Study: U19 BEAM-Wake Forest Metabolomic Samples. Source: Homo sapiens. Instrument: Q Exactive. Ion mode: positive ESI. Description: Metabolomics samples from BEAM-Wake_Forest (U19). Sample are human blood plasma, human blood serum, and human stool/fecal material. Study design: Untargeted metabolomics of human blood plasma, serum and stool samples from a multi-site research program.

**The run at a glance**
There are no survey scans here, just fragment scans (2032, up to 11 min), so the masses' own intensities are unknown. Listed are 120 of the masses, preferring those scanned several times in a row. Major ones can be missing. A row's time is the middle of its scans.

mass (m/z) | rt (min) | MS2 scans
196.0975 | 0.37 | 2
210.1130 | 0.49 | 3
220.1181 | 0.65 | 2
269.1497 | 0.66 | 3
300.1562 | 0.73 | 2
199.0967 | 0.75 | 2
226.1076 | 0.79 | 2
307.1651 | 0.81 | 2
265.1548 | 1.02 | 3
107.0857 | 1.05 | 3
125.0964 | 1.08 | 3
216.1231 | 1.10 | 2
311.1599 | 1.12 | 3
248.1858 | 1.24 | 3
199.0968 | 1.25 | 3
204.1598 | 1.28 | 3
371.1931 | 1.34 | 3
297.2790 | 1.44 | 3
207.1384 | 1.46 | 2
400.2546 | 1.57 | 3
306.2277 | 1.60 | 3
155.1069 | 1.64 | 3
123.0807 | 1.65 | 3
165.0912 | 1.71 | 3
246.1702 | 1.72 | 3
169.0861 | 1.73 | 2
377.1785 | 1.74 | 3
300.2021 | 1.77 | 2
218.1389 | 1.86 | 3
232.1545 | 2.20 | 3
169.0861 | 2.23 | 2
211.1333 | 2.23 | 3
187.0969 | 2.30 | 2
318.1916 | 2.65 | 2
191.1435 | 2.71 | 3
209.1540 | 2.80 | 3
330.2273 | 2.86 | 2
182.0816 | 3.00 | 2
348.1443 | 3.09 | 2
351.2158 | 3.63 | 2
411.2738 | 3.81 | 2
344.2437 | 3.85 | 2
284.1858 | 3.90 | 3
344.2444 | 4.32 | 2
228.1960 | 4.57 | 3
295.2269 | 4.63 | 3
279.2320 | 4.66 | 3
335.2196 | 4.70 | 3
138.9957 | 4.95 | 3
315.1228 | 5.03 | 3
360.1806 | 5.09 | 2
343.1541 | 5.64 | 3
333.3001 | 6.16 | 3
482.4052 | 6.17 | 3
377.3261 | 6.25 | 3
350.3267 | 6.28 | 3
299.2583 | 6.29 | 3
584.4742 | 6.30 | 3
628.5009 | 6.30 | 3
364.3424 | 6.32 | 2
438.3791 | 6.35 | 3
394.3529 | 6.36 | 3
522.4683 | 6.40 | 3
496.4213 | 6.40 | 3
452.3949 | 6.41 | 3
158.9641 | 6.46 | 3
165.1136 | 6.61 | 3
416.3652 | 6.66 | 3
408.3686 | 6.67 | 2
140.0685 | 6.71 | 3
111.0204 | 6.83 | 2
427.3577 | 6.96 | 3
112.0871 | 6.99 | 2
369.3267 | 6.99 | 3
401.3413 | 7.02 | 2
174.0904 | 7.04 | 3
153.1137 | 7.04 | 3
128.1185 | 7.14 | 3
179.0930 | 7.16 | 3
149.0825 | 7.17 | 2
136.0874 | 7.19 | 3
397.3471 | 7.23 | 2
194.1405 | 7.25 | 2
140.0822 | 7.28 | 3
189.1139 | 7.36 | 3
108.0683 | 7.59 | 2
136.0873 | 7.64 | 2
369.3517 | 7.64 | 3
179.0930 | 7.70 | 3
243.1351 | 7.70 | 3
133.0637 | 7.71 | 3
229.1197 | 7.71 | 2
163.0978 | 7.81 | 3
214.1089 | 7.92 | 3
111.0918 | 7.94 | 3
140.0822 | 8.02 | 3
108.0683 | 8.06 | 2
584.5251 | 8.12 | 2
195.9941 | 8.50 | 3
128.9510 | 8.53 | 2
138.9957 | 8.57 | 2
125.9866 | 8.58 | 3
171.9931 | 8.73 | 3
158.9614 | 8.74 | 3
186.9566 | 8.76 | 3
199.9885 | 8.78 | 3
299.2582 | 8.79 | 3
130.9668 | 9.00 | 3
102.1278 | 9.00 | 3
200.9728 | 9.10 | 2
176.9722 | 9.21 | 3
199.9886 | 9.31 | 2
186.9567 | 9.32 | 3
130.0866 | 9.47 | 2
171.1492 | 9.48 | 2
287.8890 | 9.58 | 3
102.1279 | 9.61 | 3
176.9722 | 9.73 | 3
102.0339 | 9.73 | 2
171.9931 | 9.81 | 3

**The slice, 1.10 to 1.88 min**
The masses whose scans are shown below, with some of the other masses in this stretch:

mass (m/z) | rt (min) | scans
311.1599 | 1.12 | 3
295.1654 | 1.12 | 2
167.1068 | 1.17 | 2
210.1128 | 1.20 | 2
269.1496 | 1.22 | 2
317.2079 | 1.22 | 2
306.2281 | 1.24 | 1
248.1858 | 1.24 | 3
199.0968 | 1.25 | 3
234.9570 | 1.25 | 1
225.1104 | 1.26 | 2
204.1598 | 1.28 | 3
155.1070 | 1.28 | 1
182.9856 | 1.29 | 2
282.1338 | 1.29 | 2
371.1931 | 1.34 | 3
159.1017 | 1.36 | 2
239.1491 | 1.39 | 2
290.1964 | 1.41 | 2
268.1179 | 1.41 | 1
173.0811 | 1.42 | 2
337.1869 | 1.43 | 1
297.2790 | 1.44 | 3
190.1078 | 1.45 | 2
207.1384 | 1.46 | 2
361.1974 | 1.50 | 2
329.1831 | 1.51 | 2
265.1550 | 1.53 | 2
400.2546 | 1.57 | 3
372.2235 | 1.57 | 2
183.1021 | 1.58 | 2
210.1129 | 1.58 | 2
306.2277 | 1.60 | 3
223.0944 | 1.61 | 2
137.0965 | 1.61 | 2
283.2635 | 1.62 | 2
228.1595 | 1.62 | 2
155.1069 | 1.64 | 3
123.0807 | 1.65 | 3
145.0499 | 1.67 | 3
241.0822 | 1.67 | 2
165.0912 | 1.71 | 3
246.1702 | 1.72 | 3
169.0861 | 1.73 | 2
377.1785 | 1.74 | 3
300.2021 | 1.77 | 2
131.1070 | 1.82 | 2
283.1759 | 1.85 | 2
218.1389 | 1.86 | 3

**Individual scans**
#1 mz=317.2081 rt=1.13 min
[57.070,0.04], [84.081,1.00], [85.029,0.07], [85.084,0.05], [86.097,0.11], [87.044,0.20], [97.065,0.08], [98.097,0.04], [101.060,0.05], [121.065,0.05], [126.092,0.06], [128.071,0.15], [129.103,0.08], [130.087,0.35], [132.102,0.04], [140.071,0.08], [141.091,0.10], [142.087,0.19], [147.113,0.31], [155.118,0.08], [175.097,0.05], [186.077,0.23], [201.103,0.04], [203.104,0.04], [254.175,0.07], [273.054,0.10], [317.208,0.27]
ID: Likely formula C15H28N2O5 ([M+H]+, ion C15H29N2O5+). (p = 0.77). Likely class: Carboxylic acids and derivatives.
Peak assignments: 57.070 C4H9+; 84.081 C5H10N+; 85.029 C4H5O2+; 86.097 C5H12N+; 87.044 C4H7O2+; 97.065 C6H9O+; 98.097 C6H12N+; 101.060 C5H9O2+; 121.065 C8H9O+; 126.092 C7H12NO+ (loss of C8H17NO4); 128.071 C6H10NO2+ (loss of C9H19NO3); 129.103 C6H13N2O+ (loss of C9H16O4); 130.087 C6H12NO2+ (loss of C9H17NO3); 132.102 C6H14NO2+ (loss of C9H15NO3); 140.071 C7H10NO2+ (loss of C8H19NO3); 141.091 C8H13O2+ (loss of C7H16N2O3); 142.087 C7H12NO2+ (loss of C8H17NO3); 147.113 C6H15N2O2+ (loss of C9H14O3); 155.118 C8H15N2O+ (loss of C7H14O4); 175.097 C8H15O4+ (loss of C7H14N2O); 186.077 C8H12NO4+ (loss of C7H17NO); 201.103 C12H13N2O+; 203.104 C8H15N2O4+ (loss of C7H14O); 254.175 C14H24NO3+ (loss of CH5NO2); 317.208 precursor
Candidates for C15H28N2O5 [M+H]+, with the chance of each: 9-[[(5S)-5-amino-5-carboxypentyl]amino]-9-oxononanoic acid, NC(CCCCNC(=O)CCCCCCCC(=O)O)C(=O)O (13%); 9-[[(1S)-5-amino-1-carboxypentyl]amino]-9-oxononanoic acid, NCCCCC(NC(=O)CCCCCCCC(=O)O)C(=O)O (in silico) (4%); something else (83%)

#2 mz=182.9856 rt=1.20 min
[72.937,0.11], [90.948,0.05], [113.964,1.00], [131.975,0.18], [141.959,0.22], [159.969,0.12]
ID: Likely inorganic or metal-containing ion. (p = 0.80)

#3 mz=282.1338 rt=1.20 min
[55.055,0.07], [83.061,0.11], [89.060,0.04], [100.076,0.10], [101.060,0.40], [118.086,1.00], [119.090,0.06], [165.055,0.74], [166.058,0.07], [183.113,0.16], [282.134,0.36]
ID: Likely formula C14H19NO5 ([M+H]+, ion C14H20NO5+). (p = 0.73).
Peak assignments: 55.055 C4H7+; 89.060 C4H9O2+ (loss of C10H11NO3); 100.076 C5H10NO+ (loss of C9H10O4); 101.060 C5H9O2+ (loss of C9H11NO3); 118.086 C5H12NO2+ (loss of C9H8O3); 165.055 C9H9O3+ (loss of C5H11NO2); 282.134 precursor

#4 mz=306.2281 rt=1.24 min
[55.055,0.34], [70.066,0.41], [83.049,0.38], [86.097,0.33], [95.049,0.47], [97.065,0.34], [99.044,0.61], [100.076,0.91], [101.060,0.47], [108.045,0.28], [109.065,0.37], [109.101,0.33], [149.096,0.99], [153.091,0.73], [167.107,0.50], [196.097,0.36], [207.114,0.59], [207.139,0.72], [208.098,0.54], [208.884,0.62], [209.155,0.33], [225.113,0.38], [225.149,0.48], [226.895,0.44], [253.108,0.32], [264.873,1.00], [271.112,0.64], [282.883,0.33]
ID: Best ion formula, uncertain: C15H32NO5+. Another ion of the same compound would help confirm this. (p = 0.82).
Peak assignments: 55.055 C4H7+; 70.066 C4H8N+; 83.049 C5H7O+; 86.097 C5H12N+; 95.049 C6H7O+; 97.065 C6H9O+; 99.044 C5H7O2+; 100.076 C5H10NO+; 101.060 C5H9O2+; 108.045 C6H6NO+; 109.065 C7H9O+; 109.101 C8H13+; 149.096 C10H13O+; 153.091 C9H13O2+; 167.107 C10H15O2+; 207.139 C13H19O2+; 209.155 C13H21O2+; 225.149 C13H21O3+

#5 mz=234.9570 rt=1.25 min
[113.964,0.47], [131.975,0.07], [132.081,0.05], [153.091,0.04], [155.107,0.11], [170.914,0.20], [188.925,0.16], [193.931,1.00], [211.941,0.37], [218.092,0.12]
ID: Likely inorganic or metal-containing ion. (p = 0.80)

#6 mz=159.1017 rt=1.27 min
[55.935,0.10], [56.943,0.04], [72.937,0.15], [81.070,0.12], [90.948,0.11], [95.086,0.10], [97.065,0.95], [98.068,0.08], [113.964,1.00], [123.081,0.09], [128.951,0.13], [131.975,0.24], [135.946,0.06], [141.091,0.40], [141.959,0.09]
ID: Likely formula C8H14O3 ([M+H]+, ion C8H15O3+). Much of the strong signal is not assigned to this ion.

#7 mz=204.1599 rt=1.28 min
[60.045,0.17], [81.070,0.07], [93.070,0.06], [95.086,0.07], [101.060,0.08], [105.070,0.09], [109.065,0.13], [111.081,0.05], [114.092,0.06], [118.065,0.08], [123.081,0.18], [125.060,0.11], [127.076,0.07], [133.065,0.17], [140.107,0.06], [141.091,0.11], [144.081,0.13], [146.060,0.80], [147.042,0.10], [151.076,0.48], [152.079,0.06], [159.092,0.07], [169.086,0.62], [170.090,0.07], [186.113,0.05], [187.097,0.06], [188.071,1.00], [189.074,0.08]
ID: Best ion formula, uncertain: C10H22NO3+. This scan alone may not settle the call. Much of the strong signal is not assigned to this ion.

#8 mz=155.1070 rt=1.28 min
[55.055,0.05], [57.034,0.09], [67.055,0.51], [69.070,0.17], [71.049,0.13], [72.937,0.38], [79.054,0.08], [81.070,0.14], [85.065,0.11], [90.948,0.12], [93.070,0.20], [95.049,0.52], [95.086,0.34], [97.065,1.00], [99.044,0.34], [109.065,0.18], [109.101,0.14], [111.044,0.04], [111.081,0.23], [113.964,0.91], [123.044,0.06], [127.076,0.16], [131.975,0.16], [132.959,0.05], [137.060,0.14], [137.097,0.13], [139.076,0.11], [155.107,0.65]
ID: Likely formula C9H14O2 ([M+H]+, ion C9H15O2+). (p = 0.88).
Peak assignments: 55.055 C4H7+ (loss of C5H8O2); 57.034 C3H5O+ (loss of C6H10O); 67.055 C5H7+ (loss of C4H8O2); 69.070 C5H9+ (loss of C4H6O2); 71.049 C4H7O+ (loss of C5H8O); 79.054 C6H7+ (loss of C3H8O2); 81.070 C6H9+ (loss of C3H6O2); 85.065 C5H9O+ (loss of C4H6O); 93.070 C7H9+ (loss of C2H6O2); 95.049 C6H7O+ (loss of C3H8O); 95.086 C7H11+ (loss of C2H4O2); 97.065 C6H9O+ (loss of C3H6O); 99.044 C5H7O2+ (loss of C4H8); 109.065 C7H9O+ (loss of C2H6O); 109.101 C8H13+ (loss of CH2O2); 111.044 C6H7O2+ (loss of C3H8); 111.081 C7H11O+ (loss of C2H4O); 127.076 C7H11O2+ (loss of C2H4); 137.097 C9H13O+ (loss of H2O); 139.076 C8H11O2+ (loss of CH4); 155.107 precursor

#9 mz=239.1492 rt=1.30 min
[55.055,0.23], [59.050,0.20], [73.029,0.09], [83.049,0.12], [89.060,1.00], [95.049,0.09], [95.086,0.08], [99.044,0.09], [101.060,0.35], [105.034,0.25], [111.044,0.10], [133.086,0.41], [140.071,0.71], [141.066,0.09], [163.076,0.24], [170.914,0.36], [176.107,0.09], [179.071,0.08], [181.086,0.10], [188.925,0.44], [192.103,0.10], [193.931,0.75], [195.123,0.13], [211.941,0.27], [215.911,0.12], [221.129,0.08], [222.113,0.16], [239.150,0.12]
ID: Best ion formula, uncertain: C10H23O6+.

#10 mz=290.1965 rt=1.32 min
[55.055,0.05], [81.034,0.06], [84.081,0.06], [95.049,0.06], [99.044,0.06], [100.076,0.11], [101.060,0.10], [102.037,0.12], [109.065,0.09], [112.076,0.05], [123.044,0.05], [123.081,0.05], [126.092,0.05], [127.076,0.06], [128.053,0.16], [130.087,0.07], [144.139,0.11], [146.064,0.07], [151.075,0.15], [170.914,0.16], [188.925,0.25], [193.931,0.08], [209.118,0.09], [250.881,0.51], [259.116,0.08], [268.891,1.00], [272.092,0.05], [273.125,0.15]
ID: Ion formula C14H28NO5+; adduct and structure open. This scan alone may not settle the call. Much of the strong signal is not assigned to this ion.

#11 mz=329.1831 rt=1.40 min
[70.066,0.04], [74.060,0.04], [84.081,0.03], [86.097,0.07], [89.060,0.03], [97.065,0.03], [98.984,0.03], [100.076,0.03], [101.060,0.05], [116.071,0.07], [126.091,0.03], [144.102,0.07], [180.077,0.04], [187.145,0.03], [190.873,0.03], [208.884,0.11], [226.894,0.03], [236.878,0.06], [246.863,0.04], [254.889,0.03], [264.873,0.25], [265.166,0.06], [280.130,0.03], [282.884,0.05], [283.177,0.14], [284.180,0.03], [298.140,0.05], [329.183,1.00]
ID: Best ion formula, uncertain: C14H25N4O5+. This scan alone may not settle the call. (p = 0.70).
Peak assignments: 70.066 C4H8N+; 74.060 C3H8NO+; 84.081 C5H10N+; 86.097 C5H12N+; 89.060 C4H9O2+; 97.065 C6H9O+; 100.076 C5H10NO+; 101.060 C5H9O2+; 116.071 C5H10NO2+; 126.091 C7H12NO+; 144.102 C7H14NO2+ (loss of C7H11N3O3); 180.077 C8H10N3O2+ (loss of C6H15NO3); 187.145 C9H19N2O2+ (loss of C5H6N2O3); 265.166 C13H21N4O2+ (loss of CH2O2 + H2O); 280.130 C13H18N3O4+; 283.177 C13H23N4O3+ (loss of CH2O2); 298.140 C13H20N3O5+ (loss of CH5N); 329.183 precursor

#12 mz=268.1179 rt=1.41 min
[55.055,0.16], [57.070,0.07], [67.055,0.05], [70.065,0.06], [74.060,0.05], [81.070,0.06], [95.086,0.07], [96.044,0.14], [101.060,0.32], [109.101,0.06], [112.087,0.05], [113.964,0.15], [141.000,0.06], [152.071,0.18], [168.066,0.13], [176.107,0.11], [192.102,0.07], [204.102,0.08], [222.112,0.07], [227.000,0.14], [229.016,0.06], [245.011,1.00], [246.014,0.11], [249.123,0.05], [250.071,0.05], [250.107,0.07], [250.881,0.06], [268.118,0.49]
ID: Ion formula C13H18NO5+; adduct and structure open.

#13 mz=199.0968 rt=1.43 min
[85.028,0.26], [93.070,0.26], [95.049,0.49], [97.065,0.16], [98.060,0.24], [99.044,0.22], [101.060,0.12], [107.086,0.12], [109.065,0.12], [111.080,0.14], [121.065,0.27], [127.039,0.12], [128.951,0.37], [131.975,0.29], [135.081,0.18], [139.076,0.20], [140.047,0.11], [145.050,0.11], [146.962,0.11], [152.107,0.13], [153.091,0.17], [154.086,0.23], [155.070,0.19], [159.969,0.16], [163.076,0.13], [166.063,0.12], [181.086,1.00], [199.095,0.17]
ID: Precursor loses H2O to 181.086, CH2O2 to 153.091, C2H4O2 to 139.076, CH2O2 + H2O to 135.081. Low-mass fragments fit 155.070 C8H11O3+, 154.086 C8H12NO2+, 153.091 C9H13O2+, 145.050 C6H9O4+, 139.076 C8H11O2+, 135.081 C9H11O+, 127.039 C6H7O3+, 121.065 C8H9O+, 111.080 C7H11O+, 109.065 C7H9O+, 107.086 C8H11+, 101.060 C5H9O2+, 99.044 C5H7O2+, 97.065 C6H9O+, 95.049 C6H7O+, 93.070 C7H9+, 85.028 C4H5O2+.

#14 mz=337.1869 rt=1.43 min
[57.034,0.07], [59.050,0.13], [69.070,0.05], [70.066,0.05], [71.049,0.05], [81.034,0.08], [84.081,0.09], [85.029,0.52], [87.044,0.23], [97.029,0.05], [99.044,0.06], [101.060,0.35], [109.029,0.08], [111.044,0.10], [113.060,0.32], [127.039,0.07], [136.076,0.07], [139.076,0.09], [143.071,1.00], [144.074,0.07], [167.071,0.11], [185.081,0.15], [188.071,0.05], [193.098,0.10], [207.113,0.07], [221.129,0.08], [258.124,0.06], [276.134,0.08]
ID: Candidate ion formulas, none certain: C16H25N4O4+, score 0.56; C15H29O8+, score 0.08. Top candidate: [M+H]+ of C16H24N4O4. If C16H25N4O4+: assigned product ions: 276.134 C14H18N3O3+, 258.124 C14H16N3O2+, 221.129 C12H17N2O2+, 207.113 C11H15N2O2+, 193.098 C10H13N2O2+, 188.071 C11H10NO2+, 185.081 C9H13O4+, 167.071 C9H11O3+, 143.071 C7H11O3+, 139.076 C8H11O2+, 136.076 C8H10NO+, 127.039 C6H7O3+, 113.060 C6H9O2+, 111.044 C6H7O2+, 109.029 C6H5O2+, 101.060 C5H9O2+, 99.044 C5H7O2+, 97.029 C5H5O2+, 87.044 C4H7O2+, 85.029 C4H5O2+, 84.081 C5H10N+, 81.034 C5H5O+, 71.049 C4H7O+, 70.066 C4H8N+, 69.070 C5H9+, 59.050 C3H7O+, 57.034 C3H5O+.

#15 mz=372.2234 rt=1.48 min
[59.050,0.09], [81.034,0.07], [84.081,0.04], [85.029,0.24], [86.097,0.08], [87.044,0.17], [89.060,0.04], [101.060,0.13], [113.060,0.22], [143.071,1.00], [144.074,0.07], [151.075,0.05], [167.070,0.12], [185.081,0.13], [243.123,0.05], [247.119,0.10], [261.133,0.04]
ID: Best ion formula, uncertain: C15H34NO9+. (p = 0.64).
Peak assignments: 59.050 C3H7O+; 81.034 C5H5O+; 85.029 C4H5O2+; 87.044 C4H7O2+; 89.060 C4H9O2+; 101.060 C5H9O2+; 113.060 C6H9O2+; 143.071 C7H11O3+; 151.075 C9H11O2+; 167.070 C9H11O3+; 185.081 C9H13O4+; 243.123 C12H19O5+; 261.133 C12H21O6+
Candidates for C15H30O9 [M+NH4]+, with the chance of each: CC(O)COCC1OC(O)C(OCC(C)O)C(OCC(C)O)C1O (14%); something else (86%)

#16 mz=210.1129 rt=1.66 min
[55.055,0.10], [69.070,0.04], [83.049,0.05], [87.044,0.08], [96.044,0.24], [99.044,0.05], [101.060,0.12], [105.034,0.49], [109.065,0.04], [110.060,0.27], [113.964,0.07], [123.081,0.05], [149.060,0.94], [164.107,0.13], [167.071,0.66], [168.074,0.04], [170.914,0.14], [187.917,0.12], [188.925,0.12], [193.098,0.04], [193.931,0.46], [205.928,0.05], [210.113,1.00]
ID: Ion formula C11H16NO3+; adduct and structure open. (p = 0.93).
Peak assignments: 55.055 C4H7+ (loss of C7H9NO3); 69.070 C5H9+ (loss of C6H7NO3); 83.049 C5H7O+ (loss of C6H9NO2); 87.044 C4H7O2+ (loss of C7H9NO); 96.044 C5H6NO+ (loss of C6H10O2); 99.044 C5H7O2+ (loss of C6H9NO); 101.060 C5H9O2+ (loss of C6H7NO); 105.034 C7H5O+ (loss of C4H11NO2); 109.065 C7H9O+ (loss of C4H7NO2); 110.060 C6H8NO+ (loss of C5H8O2); 123.081 C8H11O+ (loss of C3H5NO2); 149.060 C9H9O2+ (loss of C2H7NO); 164.107 C10H14NO+ (loss of CH2O2); 167.071 C9H11O3+ (loss of C2H5N); 210.113 precursor

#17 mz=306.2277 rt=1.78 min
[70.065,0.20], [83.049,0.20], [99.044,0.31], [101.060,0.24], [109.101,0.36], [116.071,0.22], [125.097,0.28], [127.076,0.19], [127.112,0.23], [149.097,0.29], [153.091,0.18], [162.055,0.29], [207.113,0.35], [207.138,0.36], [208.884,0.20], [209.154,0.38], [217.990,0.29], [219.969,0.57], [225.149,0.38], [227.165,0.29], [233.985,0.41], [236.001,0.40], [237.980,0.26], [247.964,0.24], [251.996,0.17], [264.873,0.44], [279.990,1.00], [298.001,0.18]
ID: Ion formula C15H32NO5+; adduct and structure open. This scan alone may not settle the call. (p = 0.92).
Peak assignments: 83.049 C5H7O+; 99.044 C5H7O2+; 101.060 C5H9O2+; 109.101 C8H13+; 125.097 C8H13O+; 127.076 C7H11O2+; 127.112 C8H15O+ (loss of C7H17NO4); 149.097 C10H13O+; 153.091 C9H13O2+; 207.138 C13H19O2+; 209.154 C13H21O2+; 225.149 C13H21O3+; 227.165 C13H23O3+

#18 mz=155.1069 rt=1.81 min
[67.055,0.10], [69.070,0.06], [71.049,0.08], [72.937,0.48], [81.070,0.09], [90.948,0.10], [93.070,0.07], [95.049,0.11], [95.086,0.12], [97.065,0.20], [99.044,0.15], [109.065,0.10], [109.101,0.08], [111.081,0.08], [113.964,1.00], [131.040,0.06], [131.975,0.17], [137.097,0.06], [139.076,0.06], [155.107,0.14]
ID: Ion formula C9H15O2+; adduct and structure open. Possibly formed in the source. Much of the strong signal is not assigned to this ion.

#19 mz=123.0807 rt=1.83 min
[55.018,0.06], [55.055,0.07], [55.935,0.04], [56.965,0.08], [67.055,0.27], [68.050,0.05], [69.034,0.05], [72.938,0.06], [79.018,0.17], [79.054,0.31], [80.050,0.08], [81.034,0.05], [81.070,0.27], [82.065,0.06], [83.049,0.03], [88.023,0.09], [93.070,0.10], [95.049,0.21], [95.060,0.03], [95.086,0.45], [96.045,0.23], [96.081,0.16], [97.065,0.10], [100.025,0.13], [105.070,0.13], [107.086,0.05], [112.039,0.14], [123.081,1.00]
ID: Likely formula C8H10O ([M+H]+, ion C8H11O+). (p = 0.82).
Peak assignments: 55.018 C3H3O+ (loss of C5H8); 55.055 C4H7+ (loss of C4H4O); 67.055 C5H7+ (loss of C3H4O); 69.034 C4H5O+ (loss of C4H6); 79.018 C5H3O+ (loss of C3H8); 79.054 C6H7+ (loss of C2H4O); 81.034 C5H5O+ (loss of C3H6); 81.070 C6H9+ (loss of C2H2O); 83.049 C5H7O+ (loss of C3H4); 93.070 C7H9+ (loss of CH2O); 95.049 C6H7O+ (loss of C2H4); 95.086 C7H11+ (loss of CO); 97.065 C6H9O+ (loss of C2H2); 105.070 C8H9+ (loss of H2O); 123.081 precursor

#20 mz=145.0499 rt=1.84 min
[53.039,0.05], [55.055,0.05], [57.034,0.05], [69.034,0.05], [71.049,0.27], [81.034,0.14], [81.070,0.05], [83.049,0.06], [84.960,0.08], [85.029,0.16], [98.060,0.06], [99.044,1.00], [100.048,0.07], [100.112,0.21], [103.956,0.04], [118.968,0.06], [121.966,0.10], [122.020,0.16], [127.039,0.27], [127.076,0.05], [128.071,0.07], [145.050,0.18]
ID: Ion formula C6H9O4+; adduct and structure open. (p = 1.00).
Peak assignments: 53.039 C4H5+ (loss of C2H4O4); 55.055 C4H7+ (loss of C2H2O4); 57.034 C3H5O+ (loss of C3H4O3); 69.034 C4H5O+ (loss of C2H4O3); 71.049 C4H7O+ (loss of C2H2O3); 81.034 C5H5O+ (loss of CH2O2 + H2O); 83.049 C5H7O+ (loss of CH2O3); 85.029 C4H5O2+ (loss of C2H4O2); 99.044 C5H7O2+ (loss of CH2O2); 127.039 C6H7O3+ (loss of H2O); 145.050 precursor

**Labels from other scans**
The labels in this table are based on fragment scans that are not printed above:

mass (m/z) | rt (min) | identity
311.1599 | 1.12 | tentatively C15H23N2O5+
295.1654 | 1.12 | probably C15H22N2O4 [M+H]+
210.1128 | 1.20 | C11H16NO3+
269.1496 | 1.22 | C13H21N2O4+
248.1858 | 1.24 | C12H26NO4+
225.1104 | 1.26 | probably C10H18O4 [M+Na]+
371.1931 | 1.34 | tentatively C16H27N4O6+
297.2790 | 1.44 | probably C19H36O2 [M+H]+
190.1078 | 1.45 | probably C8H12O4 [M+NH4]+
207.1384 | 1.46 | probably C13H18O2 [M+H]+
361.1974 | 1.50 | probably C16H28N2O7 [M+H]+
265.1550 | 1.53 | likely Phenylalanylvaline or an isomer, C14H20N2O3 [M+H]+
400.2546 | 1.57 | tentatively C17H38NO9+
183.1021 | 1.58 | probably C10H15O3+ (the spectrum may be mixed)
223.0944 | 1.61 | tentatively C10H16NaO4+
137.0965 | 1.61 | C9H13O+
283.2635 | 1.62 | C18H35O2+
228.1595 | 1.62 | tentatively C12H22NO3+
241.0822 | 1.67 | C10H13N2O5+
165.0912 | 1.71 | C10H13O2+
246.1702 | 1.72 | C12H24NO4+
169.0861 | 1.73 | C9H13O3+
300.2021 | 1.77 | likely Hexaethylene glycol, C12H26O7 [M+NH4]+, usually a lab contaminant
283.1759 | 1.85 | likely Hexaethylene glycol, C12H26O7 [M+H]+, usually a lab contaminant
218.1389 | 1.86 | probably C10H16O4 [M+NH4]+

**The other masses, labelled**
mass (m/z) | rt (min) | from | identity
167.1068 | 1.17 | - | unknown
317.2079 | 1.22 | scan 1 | probably C15H28N2O5 [M+H]+
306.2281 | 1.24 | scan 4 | tentatively C15H32NO5+
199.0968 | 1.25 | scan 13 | unknown
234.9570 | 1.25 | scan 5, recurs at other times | probably an inorganic or metal-containing ion (perhaps background, or a peak's tail)
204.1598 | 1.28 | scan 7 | tentatively C10H22NO3+ (the spectrum may be mixed)
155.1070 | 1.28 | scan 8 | probably C9H14O2 [M+H]+
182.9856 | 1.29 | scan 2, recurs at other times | probably an inorganic or metal-containing ion (perhaps background, or a peak's tail)
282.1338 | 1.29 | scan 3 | probably C14H19NO5 [M+H]+
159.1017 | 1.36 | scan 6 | probably C8H14O3 [M+H]+ (the spectrum may be mixed)
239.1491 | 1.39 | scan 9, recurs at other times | tentatively C10H23O6+ (perhaps background, or a peak's tail)
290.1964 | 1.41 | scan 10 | probably C14H28NO5+ (the spectrum may be mixed)
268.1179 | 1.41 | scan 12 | probably C13H18NO5+
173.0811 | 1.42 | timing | probably [M+H]+ of the molecule that gives 190.1078 (C8H12O4)
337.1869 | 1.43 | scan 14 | unknown
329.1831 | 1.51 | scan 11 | tentatively C14H25N4O5+
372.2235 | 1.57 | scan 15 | tentatively C15H34NO9+
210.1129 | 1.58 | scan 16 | C11H16NO3+
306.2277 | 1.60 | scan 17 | probably C15H32NO5+
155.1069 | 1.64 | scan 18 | probably C9H15O2+ (the spectrum may be mixed)
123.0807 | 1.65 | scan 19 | probably C8H10O [M+H]+
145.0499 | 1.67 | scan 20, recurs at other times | C6H9O4+ (perhaps background, or a peak's tail)
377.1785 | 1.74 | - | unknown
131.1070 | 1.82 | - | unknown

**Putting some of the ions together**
- At 1.45 min, 2 masses probably come from one molecule, C8H12O4: 190.1078 [M+NH4]+ and 173.0811 [M+H]+.